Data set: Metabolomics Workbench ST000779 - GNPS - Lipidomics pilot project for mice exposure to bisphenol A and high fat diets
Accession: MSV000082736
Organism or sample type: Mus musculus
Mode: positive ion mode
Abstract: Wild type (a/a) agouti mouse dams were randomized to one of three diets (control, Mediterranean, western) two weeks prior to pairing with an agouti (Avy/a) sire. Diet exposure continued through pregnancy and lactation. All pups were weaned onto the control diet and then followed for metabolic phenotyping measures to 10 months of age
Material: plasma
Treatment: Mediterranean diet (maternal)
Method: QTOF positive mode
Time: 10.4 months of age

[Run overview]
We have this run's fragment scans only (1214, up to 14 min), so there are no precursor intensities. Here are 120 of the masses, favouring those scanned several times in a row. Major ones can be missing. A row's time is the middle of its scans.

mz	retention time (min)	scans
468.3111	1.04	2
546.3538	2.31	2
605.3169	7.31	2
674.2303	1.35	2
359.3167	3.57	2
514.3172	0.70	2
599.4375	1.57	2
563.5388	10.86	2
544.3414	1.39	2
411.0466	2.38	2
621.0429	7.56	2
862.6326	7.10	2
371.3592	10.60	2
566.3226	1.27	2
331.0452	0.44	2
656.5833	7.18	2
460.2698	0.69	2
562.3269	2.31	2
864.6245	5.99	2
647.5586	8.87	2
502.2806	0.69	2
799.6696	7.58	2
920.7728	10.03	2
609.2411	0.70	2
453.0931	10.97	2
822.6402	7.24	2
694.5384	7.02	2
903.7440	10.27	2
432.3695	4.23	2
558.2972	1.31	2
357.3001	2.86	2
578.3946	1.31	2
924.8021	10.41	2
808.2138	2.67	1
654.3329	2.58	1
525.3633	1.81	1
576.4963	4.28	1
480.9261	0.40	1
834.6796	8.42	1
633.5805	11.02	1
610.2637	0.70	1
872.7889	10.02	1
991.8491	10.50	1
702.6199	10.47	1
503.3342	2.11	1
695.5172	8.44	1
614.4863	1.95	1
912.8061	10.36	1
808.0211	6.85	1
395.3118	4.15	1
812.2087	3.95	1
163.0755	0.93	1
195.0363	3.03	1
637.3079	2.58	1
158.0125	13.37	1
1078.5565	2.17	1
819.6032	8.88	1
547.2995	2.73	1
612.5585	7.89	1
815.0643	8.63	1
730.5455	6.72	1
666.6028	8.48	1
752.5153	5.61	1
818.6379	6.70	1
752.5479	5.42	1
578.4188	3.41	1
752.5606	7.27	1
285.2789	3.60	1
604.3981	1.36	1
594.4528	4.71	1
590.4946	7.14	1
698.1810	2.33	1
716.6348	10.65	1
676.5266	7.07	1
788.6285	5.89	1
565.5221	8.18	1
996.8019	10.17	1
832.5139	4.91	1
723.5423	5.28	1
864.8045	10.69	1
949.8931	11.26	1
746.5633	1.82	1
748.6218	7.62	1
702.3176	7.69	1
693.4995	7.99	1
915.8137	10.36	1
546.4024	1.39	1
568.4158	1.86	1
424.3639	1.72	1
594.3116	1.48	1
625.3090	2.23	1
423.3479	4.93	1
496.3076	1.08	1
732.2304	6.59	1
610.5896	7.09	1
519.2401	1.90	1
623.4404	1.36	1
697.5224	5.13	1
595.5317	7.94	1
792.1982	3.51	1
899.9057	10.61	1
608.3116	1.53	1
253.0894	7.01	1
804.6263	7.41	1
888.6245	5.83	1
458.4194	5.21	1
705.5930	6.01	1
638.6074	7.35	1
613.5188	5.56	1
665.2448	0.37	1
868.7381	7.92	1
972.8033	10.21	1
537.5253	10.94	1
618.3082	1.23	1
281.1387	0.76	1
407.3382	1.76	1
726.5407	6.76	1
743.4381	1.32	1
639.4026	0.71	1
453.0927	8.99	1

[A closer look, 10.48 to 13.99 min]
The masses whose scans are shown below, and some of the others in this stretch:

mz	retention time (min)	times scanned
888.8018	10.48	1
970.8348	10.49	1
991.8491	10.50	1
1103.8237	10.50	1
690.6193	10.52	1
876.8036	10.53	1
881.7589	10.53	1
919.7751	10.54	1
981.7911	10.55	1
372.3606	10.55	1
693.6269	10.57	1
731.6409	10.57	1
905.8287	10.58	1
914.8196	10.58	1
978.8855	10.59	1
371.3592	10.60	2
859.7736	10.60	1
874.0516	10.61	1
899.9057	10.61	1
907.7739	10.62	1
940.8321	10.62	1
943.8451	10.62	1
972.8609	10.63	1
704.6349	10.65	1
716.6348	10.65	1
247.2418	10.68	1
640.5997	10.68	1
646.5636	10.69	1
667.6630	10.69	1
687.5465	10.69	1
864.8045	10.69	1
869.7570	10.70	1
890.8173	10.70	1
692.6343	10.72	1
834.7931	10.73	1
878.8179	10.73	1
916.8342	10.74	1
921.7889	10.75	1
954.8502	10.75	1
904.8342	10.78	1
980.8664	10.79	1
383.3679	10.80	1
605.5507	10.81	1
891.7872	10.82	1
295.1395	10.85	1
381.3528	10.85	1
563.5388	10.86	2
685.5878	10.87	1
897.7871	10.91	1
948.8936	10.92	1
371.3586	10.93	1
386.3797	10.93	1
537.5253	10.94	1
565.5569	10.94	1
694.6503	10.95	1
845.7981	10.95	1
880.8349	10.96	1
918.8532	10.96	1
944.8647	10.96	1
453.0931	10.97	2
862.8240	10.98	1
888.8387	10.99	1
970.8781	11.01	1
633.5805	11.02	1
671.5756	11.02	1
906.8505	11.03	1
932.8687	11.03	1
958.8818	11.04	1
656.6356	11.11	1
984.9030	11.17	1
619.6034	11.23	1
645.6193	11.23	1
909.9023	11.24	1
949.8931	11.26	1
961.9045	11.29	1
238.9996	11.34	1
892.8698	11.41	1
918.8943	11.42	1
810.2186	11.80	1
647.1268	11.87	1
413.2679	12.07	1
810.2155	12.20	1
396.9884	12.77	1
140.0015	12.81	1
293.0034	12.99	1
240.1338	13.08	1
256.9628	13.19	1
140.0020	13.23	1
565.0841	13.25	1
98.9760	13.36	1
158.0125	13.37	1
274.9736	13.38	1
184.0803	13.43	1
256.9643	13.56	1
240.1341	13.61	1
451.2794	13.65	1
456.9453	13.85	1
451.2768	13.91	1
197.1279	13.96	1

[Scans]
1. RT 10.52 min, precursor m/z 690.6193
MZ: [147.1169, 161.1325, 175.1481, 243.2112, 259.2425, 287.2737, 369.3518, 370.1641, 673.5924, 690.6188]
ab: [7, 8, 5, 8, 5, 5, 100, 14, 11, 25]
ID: CE 20:4, C47H76O2, [M+NH4]+; cholesteryl ester by its class-specific fragments. Double-bond position and branching are not determined.
Assigned peaks: 147.1169 C11H15+; 161.1325 C12H17+; 175.1481 C13H19+; 243.2112 C18H27+; 259.2425 C19H31+; 287.2737 C21H35+; 369.3518 C27H45+; 673.5924 C47H77O2+; 690.6188 C47H80NO2+ (precursor)

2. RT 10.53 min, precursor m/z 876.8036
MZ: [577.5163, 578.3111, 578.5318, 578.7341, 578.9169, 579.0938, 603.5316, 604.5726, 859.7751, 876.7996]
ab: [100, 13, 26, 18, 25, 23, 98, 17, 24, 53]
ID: Lipid: TG 52:2 (C55H102O6, [M+NH4]+). Sum composition; the individual chains are not resolved.
Assigned peaks: 859.7751 C55H103O6+; 876.7996 C55H106NO6+ (precursor)

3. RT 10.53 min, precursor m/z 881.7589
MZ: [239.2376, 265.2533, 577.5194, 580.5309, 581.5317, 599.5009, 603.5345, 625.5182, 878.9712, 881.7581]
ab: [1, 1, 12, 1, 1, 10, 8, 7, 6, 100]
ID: Appears at about the same time as scan 2, and the two masses fit one molecule, C55H102O6, as [M+NH4]+ there and [M+Na]+ here. The ion is then C55H102NaO6+.
Assigned peaks: 239.2376 C16H31O+; 265.2533 C18H33O+; 581.5317 C40H69O2+; 599.5009 C37H68NaO4+; 625.5182 C39H70NaO4+; 881.7581 C55H102NaO6+ (precursor)

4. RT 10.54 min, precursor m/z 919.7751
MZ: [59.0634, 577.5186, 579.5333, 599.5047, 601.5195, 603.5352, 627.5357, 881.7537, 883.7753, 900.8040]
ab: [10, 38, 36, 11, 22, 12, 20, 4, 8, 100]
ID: Ion formula C58H104NaO6+; adduct and structure open. (p = 0.94) Likely class: Glycerolipids. This ion alone may not settle the call.

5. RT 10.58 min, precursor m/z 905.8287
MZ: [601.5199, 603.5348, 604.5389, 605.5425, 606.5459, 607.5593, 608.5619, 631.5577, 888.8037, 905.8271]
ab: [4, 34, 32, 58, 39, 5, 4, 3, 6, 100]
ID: Best ion formula, uncertain: C56H109N2O6+. This ion alone may not settle the call. (p = 0.77).
Assigned peaks: 605.5425 C38H71NO4+•; 606.5459 C38H72NO4+; 608.5619 C38H74NO4+; 888.8037 C56H106NO6+; 905.8271 C56H109N2O6+ (precursor)

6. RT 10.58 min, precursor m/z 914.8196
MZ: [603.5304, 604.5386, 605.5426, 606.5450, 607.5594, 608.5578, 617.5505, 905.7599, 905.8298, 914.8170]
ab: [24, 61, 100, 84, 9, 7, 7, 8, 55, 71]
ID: Ion formula C58H108NO6+; adduct and structure open. (p = 0.96). Likely class: Glycerolipids.
Assigned peaks: 605.5426 C38H71NO4+•; 606.5450 C38H72NO4+; 617.5505 C40H73O4+; 914.8170 C58H108NO6+ (precursor)

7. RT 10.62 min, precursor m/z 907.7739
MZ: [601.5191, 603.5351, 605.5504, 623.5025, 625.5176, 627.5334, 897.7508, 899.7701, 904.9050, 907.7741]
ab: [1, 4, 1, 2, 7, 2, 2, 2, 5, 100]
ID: Likely formula C57H104O6 ([M+Na]+, ion C57H104NaO6+). (p = 0.94). Likely class: Glycerolipids.
Assigned peaks: 623.5025 C39H68NaO4+; 907.7741 C57H104NaO6+ (precursor)

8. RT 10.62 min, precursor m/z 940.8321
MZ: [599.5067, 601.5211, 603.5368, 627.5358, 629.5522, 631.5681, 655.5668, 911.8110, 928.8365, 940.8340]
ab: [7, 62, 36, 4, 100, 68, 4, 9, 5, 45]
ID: Level 3: TG 57:5 | C60H106O6 | [M+NH4]+. Only the total of carbons and double bonds is known.
Assigned peaks: 599.5067 C39H67O4+; 601.5211 C39H69O4+; 603.5368 C39H71O4+; 627.5358 C41H71O4+; 629.5522 C41H73O4+; 631.5681 C41H75O4+; 911.8110 C59H107O6+; 940.8340 C60H110NO6+ (precursor)

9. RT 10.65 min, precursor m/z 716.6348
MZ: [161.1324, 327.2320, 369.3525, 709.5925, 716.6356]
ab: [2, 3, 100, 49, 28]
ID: Fragments are those of a cholesteryl ester. Mass fits CE 22:5, C49H78O2, as [M+NH4]+.
Assigned peaks: 369.3525 C27H45+; 716.6356 C49H82NO2+ (precursor)

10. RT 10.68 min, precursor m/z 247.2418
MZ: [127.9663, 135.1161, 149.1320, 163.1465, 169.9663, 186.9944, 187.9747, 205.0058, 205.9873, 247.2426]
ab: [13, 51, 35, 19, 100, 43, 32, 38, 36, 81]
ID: Fragments with one fitting formula: 149.1320 C11H17+.

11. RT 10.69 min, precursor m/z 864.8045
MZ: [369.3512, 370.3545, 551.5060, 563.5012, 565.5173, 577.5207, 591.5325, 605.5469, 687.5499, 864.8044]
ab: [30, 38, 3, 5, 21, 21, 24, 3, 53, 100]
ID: [M+NH4]+ of TG 51:1, C54H102O6 (rule-based lipid annotation). Only the total of carbons and double bonds is known.
Assigned peaks: 369.3512 C27H45+; 551.5060 C35H67O4+; 565.5173 C36H69O4+; 577.5207 C37H69O4+; 591.5325 C38H71O4+; 864.8044 C54H106NO6+ (precursor)

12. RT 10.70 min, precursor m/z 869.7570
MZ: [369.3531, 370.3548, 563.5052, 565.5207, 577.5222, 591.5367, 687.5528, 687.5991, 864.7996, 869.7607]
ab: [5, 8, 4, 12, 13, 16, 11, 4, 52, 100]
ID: Elutes with scan 11, and together they fit one molecule, C54H102O6, as [M+NH4]+ there and [M+Na]+ here. The ion is then C54H102NaO6+.

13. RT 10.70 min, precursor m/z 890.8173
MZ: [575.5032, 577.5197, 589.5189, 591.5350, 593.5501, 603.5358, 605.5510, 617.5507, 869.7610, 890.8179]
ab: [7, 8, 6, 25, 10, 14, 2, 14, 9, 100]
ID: Level 3: TG 53:2 | C56H104O6 | [M+NH4]+. Only the total of carbons and double bonds is known.
Assigned peaks: 575.5032 C37H67O4+; 577.5197 C37H69O4+; 589.5189 C38H69O4+; 591.5350 C38H71O4+; 593.5501 C38H73O4+; 603.5358 C39H71O4+; 605.5510 C39H73O4+; 617.5507 C40H73O4+; 890.8179 C56H108NO6+ (precursor)

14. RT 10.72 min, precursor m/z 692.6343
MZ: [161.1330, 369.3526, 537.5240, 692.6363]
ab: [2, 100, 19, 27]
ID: CE 20:3, C47H78O2, [M+NH4]+; cholesteryl ester by its class-specific fragments. The chain is known only by its carbons and double bonds.
Assigned peaks: 369.3526 C27H45+; 692.6363 C47H82NO2+ (precursor)

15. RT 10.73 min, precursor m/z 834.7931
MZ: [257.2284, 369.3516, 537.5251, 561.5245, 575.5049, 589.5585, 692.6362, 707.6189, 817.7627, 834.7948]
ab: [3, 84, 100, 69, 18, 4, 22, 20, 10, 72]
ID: Likely formula C53H100O5 ([M+NH4]+, ion C53H104NO5+). (p = 0.91). Likely class: Glycerolipids.
Assigned peaks: 369.3516 C27H45+; 537.5251 C35H69O3+; 561.5245 C37H69O3+; 589.5585 C39H73O3+; 817.7627 C53H101O5+; 834.7948 C53H104NO5+ (precursor)

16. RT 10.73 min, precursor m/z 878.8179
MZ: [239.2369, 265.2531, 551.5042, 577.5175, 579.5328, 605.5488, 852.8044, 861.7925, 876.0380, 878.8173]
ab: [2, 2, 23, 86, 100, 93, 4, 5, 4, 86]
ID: [M+NH4]+ of TG 52:1, C55H104O6 (rule-based lipid annotation). Only the total of carbons and double bonds is known.
Assigned peaks: 551.5042 C35H67O4+; 577.5175 C37H69O4+; 579.5328 C37H71O4+; 605.5488 C39H73O4+; 852.8044 C53H106NO6+; 861.7925 C55H105O6+; 878.8173 C55H108NO6+ (precursor)

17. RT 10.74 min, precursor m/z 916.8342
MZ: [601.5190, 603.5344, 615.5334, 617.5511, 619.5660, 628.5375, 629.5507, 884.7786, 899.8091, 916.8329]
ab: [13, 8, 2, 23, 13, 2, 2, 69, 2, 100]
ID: Lipid: TG 55:3 (C58H106O6, [M+NH4]+). Only the total of carbons and double bonds is known.
Assigned peaks: 601.5190 C39H69O4+; 603.5344 C39H71O4+; 617.5511 C40H73O4+; 619.5660 C40H75O4+; 916.8329 C58H110NO6+ (precursor)

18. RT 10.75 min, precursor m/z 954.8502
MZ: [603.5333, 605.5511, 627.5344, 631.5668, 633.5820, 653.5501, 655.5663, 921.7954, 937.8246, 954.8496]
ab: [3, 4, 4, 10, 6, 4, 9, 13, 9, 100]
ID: Level 3: TG 58:5 | C61H108O6 | [M+NH4]+. Sum composition; the individual chains are not resolved.
Assigned peaks: 603.5333 C39H71O4+; 605.5511 C39H73O4+; 627.5344 C41H71O4+; 631.5668 C41H75O4+; 633.5820 C41H77O4+; 653.5501 C43H73O4+; 655.5663 C43H75O4+; 937.8246 C61H109O6+; 954.8496 C61H112NO6+ (precursor)

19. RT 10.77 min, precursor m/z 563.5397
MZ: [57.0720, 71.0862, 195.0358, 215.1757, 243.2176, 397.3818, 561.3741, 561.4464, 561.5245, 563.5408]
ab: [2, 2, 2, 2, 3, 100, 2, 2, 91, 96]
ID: Candidate ion formulas, none certain: C37H71O3+, score 0.22.

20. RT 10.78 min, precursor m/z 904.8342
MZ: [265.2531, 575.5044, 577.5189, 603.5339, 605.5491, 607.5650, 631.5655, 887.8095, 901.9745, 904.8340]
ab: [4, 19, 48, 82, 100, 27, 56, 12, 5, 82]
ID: [M+NH4]+ of TG 54:2, C57H106O6 (rule-based lipid annotation).
Assigned peaks: 265.2531 C18H33O+; 575.5044 C37H67O4+; 577.5189 C37H69O4+; 603.5339 C39H71O4+; 605.5491 C39H73O4+; 607.5650 C39H75O4+; 631.5655 C41H75O4+; 887.8095 C57H107O6+; 904.8340 C57H110NO6+ (precursor)

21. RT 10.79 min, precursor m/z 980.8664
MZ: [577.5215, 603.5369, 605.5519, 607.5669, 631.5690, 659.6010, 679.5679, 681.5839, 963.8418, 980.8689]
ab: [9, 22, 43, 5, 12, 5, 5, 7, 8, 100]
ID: [M+NH4]+ of TG 60:6, C63H110O6 (rule-based lipid annotation). Only the total of carbons and double bonds is known.
Assigned peaks: 577.5215 C37H69O4+; 603.5369 C39H71O4+; 605.5519 C39H73O4+; 607.5669 C39H75O4+; 631.5690 C41H75O4+; 659.6010 C43H79O4+; 679.5679 C45H75O4+; 681.5839 C45H77O4+; 963.8418 C63H111O6+; 980.8689 C63H114NO6+ (precursor)

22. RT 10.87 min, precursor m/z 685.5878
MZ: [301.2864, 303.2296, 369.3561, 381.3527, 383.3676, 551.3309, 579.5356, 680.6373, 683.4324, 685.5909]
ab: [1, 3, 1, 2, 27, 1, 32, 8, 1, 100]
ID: Candidate ion formulas, none certain: C43H77N2O4+, score 0.38.

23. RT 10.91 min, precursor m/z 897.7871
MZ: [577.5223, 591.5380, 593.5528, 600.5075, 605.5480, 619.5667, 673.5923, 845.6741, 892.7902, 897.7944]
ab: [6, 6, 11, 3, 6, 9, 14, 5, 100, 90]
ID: Ion formula C56H106NaO6+; adduct and structure open. This ion alone may not settle the call.

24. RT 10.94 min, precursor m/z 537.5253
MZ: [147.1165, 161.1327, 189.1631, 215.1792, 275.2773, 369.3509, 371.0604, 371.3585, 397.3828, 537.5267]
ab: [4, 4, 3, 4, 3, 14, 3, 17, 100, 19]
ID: Candidate ion formulas, none certain: C35H69O3+, score 0.11.

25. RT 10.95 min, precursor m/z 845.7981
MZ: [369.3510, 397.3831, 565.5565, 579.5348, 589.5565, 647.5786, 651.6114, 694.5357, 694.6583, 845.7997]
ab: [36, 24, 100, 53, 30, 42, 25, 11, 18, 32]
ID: Best ion formula, uncertain: C55H105O5+.
Assigned peaks: 369.3510 C27H45+; 397.3831 C29H49+; 565.5565 C37H73O3+; 579.5348 C37H71O4+; 589.5565 C39H73O3+; 845.7997 C55H105O5+ (precursor)

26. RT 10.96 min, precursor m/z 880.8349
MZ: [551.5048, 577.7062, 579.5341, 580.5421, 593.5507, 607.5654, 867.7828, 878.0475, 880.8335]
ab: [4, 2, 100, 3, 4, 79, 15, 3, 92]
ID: [M+NH4]+ of TG 52:0, C55H106O6 (rule-based lipid annotation).
Assigned peaks: 551.5048 C35H67O4+; 579.5341 C37H71O4+; 593.5507 C38H73O4+; 607.5654 C39H75O4+; 880.8335 C55H110NO6+ (precursor)

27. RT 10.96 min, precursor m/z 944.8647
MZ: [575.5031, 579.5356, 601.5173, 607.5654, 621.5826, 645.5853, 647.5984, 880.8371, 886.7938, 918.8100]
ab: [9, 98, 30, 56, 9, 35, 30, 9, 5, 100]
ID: [M+NH4]+ of TG 57:3, C60H110O6 (rule-based lipid annotation). Only the total of carbons and double bonds is known.
Assigned peaks: 575.5031 C37H67O4+; 579.5356 C37H71O4+; 601.5173 C39H69O4+; 607.5654 C39H75O4+; 621.5826 C40H77O4+; 645.5853 C42H77O4+; 647.5984 C42H79O4+; 880.8371 C55H110NO6+

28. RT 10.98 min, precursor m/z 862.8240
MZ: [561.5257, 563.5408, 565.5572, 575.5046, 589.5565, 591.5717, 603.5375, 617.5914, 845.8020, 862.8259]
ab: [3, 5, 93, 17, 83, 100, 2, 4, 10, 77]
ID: C55H104O5, [M+NH4]+: TG O-52:2 or an isomer (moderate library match). (ether triacylglycerol).
Assigned peaks: 589.5565 C39H73O3+; 591.5717 C39H75O3+; 862.8259 C55H108NO5+ (precursor)

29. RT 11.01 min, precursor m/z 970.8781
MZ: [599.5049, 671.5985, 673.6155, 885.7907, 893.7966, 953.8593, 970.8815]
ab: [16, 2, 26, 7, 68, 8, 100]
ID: [M+NH4]+ of TG 59:4, C62H112O6 (rule-based lipid annotation).
Assigned peaks: 599.5049 C39H67O4+; 673.6155 C44H81O4+; 885.7907 C57H105O6+; 893.7966 C59H105O5+; 953.8593 C62H113O6+; 970.8815 C62H116NO6+ (precursor)

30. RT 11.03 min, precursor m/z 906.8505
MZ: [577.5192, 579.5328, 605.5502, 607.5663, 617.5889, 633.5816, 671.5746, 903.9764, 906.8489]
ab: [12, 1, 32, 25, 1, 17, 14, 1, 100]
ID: triacylglycerol; TG 54:1; C57H108O6; [M+NH4]+. Only the total of carbons and double bonds is known.
Assigned peaks: 577.5192 C37H69O4+; 605.5502 C39H73O4+; 607.5663 C39H75O4+; 617.5889 C41H77O3+; 633.5816 C41H77O4+; 906.8489 C57H112NO6+ (precursor)

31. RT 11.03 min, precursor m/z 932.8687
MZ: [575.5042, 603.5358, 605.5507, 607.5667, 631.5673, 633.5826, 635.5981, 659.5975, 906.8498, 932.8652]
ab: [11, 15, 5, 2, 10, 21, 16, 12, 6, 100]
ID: Ion formula C59H114NO6+; adduct and structure open. (p = 1.00). Likely class: Glycerolipids.
Assigned peaks: 575.5042 C37H67O4+; 603.5358 C39H71O4+; 605.5507 C39H73O4+; 607.5667 C39H75O4+; 631.5673 C41H75O4+; 633.5826 C41H77O4+; 635.5981 C41H79O4+; 659.5975 C43H79O4+; 906.8498 C57H112NO6+; 932.8652 C59H114NO6+ (precursor)

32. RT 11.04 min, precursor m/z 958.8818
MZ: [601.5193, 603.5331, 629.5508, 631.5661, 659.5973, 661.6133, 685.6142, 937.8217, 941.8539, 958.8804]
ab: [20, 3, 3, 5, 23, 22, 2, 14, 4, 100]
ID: Level 3: TG 58:3 | C61H112O6 | [M+NH4]+.
Assigned peaks: 601.5193 C39H69O4+; 603.5331 C39H71O4+; 629.5508 C41H73O4+; 631.5661 C41H75O4+; 659.5973 C43H79O4+; 661.6133 C43H81O4+; 685.6142 C45H81O4+; 941.8539 C61H113O6+; 958.8804 C61H116NO6+ (precursor)

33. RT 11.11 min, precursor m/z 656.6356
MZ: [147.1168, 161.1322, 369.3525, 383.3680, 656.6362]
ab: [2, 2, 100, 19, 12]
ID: Level 3: CE 17:0 | C44H78O2 | [M+NH4]+.
Assigned peaks: 369.3525 C27H45+; 383.3680 C28H47+; 656.6362 C44H82NO2+ (precursor)

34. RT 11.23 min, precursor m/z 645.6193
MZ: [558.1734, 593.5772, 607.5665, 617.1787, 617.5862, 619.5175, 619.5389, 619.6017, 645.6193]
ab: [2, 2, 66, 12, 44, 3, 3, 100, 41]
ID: Likely inorganic or metal-containing ion. (p = 0.65)

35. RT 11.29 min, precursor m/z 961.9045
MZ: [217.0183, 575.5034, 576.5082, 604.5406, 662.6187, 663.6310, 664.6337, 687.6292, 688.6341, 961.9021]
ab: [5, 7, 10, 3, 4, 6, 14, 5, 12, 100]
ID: Best ion formula, uncertain: C61H118NO6+. (p = 0.88) Likely class: Glycerolipids. The selected precursor is its M+1 isotope peak.

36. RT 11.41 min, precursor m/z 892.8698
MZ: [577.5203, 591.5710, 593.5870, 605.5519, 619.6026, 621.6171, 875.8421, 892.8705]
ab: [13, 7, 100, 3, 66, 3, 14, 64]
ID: Best ion formula, uncertain: C57H114NO5+.
Assigned peaks: 591.5710 C39H75O3+; 593.5870 C39H77O3+; 619.6026 C41H79O3+; 875.8421 C57H111O5+; 892.8705 C57H114NO5+ (precursor)

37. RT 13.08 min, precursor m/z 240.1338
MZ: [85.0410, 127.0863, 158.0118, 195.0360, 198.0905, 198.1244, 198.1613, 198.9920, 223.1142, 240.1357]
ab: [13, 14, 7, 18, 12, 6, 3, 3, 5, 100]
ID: Precursor loses C2H2O to 198.1244.

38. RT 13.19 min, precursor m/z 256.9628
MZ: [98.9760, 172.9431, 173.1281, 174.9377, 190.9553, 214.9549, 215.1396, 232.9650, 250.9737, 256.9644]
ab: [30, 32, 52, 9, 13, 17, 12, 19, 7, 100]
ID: Likely inorganic or metal-containing ion. (p = 0.80)

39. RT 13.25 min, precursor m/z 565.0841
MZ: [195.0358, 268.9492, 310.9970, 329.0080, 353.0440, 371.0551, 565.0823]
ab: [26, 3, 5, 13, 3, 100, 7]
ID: Candidate ion formulas, none certain: C16H27N2O16P2+, score 0.32.

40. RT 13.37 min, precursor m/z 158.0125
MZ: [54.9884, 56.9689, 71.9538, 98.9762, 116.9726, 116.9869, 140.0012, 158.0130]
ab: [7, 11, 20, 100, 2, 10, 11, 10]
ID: Likely inorganic or metal-containing ion. (p = 0.80)

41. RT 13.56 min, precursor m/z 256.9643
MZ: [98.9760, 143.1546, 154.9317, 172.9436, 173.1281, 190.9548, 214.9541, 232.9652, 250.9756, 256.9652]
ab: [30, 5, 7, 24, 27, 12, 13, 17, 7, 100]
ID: Likely inorganic or metal-containing ion. (p = 0.80)

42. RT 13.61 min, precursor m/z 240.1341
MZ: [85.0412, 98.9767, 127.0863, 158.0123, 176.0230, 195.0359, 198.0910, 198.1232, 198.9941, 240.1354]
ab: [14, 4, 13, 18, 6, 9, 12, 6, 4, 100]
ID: Precursor loses C2H2O to 198.1232.

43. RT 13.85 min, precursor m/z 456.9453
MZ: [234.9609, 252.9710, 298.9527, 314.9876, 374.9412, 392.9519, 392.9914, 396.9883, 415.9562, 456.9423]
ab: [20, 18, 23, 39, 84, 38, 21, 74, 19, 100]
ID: Likely inorganic or metal-containing ion. (p = 0.65)

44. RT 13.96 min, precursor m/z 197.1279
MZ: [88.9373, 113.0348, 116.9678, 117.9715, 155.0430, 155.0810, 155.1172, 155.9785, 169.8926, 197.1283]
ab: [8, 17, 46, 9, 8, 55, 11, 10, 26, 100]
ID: Likely formula C10H16N2O2 ([M+H]+, ion C10H17N2O2+).

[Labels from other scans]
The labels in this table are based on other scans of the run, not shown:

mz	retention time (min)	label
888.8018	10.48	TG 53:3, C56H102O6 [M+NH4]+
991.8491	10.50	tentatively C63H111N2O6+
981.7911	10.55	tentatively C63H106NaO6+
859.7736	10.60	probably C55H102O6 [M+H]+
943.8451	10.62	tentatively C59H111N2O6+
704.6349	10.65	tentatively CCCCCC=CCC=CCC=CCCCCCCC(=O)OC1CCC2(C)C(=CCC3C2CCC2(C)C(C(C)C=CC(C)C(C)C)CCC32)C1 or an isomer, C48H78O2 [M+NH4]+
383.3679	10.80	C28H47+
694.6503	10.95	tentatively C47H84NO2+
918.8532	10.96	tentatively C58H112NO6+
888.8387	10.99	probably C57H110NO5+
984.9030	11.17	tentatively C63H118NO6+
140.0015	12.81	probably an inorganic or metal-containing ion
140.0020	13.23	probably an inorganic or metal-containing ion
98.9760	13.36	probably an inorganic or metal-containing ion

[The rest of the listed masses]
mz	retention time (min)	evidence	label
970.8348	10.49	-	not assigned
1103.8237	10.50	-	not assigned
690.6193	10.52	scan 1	CE 20:4, C47H76O2 [M+NH4]+
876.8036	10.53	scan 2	TG 52:2, C55H102O6 [M+NH4]+
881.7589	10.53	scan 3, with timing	probably [M+Na]+ of the molecule that gives 876.8036 (TG 52:2)
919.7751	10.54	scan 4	probably C58H104NaO6+
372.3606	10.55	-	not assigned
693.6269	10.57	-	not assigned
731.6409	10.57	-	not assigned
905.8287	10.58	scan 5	tentatively C56H109N2O6+
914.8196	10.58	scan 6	C58H108NO6+
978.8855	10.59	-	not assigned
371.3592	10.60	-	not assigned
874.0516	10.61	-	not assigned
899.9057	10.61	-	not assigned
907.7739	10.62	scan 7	probably C57H104O6 [M+Na]+
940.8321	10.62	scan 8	TG 57:5, C60H106O6 [M+NH4]+
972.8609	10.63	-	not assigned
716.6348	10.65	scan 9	CE 22:5, C49H78O2 [M+NH4]+
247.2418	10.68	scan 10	not assigned
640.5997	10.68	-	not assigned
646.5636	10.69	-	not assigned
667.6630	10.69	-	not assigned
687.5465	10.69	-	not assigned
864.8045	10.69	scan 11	TG 51:1, C54H102O6 [M+NH4]+
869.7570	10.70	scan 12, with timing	probably [M+Na]+ of the molecule that gives 864.8045 (TG 51:1)
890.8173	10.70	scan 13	TG 53:2, C56H104O6 [M+NH4]+
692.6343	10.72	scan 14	CE 20:3, C47H78O2 [M+NH4]+
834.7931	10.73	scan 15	probably C53H100O5 [M+NH4]+
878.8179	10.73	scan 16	TG 52:1, C55H104O6 [M+NH4]+
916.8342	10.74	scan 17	TG 55:3, C58H106O6 [M+NH4]+
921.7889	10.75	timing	probably [M+Na]+ of the molecule that gives 916.8342 (TG 55:3)
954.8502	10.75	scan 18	TG 58:5, C61H108O6 [M+NH4]+
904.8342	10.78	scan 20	TG 54:2, C57H106O6 [M+NH4]+
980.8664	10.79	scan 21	TG 60:6, C63H110O6 [M+NH4]+
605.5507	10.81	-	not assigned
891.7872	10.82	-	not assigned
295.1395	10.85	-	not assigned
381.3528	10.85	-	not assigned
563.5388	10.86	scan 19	not assigned
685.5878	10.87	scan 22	not assigned
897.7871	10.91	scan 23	probably C56H106NaO6+
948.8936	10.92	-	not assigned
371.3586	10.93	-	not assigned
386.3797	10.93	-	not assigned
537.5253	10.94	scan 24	not assigned
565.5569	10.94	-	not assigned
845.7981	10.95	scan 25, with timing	probably [M+H]+ of the molecule that gives 862.8240 (tentatively TG O-52:2 or an isomer)
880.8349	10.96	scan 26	TG 52:0, C55H106O6 [M+NH4]+
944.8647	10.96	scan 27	TG 57:3, C60H110O6 [M+NH4]+
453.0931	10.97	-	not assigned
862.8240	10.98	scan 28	tentatively TG O-52:2 or an isomer, C55H104O5 [M+NH4]+
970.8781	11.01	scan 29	TG 59:4, C62H112O6 [M+NH4]+
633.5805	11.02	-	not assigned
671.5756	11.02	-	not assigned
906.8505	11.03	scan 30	TG 54:1, C57H108O6 [M+NH4]+
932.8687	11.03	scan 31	C59H114NO6+
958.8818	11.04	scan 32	TG 58:3, C61H112O6 [M+NH4]+
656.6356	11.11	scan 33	CE 17:0, C44H78O2 [M+NH4]+
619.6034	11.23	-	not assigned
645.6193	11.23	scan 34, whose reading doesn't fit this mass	not assigned
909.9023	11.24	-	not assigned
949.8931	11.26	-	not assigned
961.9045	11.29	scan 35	perhaps an isotope peak of C61H118NO6+
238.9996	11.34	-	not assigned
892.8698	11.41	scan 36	tentatively C57H114NO5+
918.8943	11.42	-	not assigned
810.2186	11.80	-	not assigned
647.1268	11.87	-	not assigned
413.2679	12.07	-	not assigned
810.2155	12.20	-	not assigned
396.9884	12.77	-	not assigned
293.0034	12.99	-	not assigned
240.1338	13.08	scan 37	not assigned
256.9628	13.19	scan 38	probably an inorganic or metal-containing ion
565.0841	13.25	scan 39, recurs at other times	not assigned (perhaps background, or a peak's tail)
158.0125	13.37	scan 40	probably an inorganic or metal-containing ion
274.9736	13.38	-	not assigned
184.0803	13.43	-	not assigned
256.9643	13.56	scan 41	probably an inorganic or metal-containing ion
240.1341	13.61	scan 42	not assigned
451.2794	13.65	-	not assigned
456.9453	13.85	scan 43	probably an inorganic or metal-containing ion
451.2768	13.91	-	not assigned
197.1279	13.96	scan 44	probably C10H16N2O2 [M+H]+

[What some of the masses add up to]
- At 10.53 min, 2 masses probably come from one molecule, TG 52:2 (C55H102O6): 876.8036 [M+NH4]+ and 881.7589 [M+Na]+.
- At 10.69 min, 2 masses probably come from one molecule, TG 51:1 (C54H102O6): 864.8045 [M+NH4]+ and 869.7570 [M+Na]+.
- At 10.74 min, 2 masses probably come from one molecule, TG 55:3 (C58H106O6): 916.8342 [M+NH4]+ and 921.7889 [M+Na]+.
- At 10.98 min, 2 masses probably come from one molecule, tentatively TG O-52:2 or an isomer (C55H104O5): 862.8240 [M+NH4]+ and 845.7981 [M+H]+.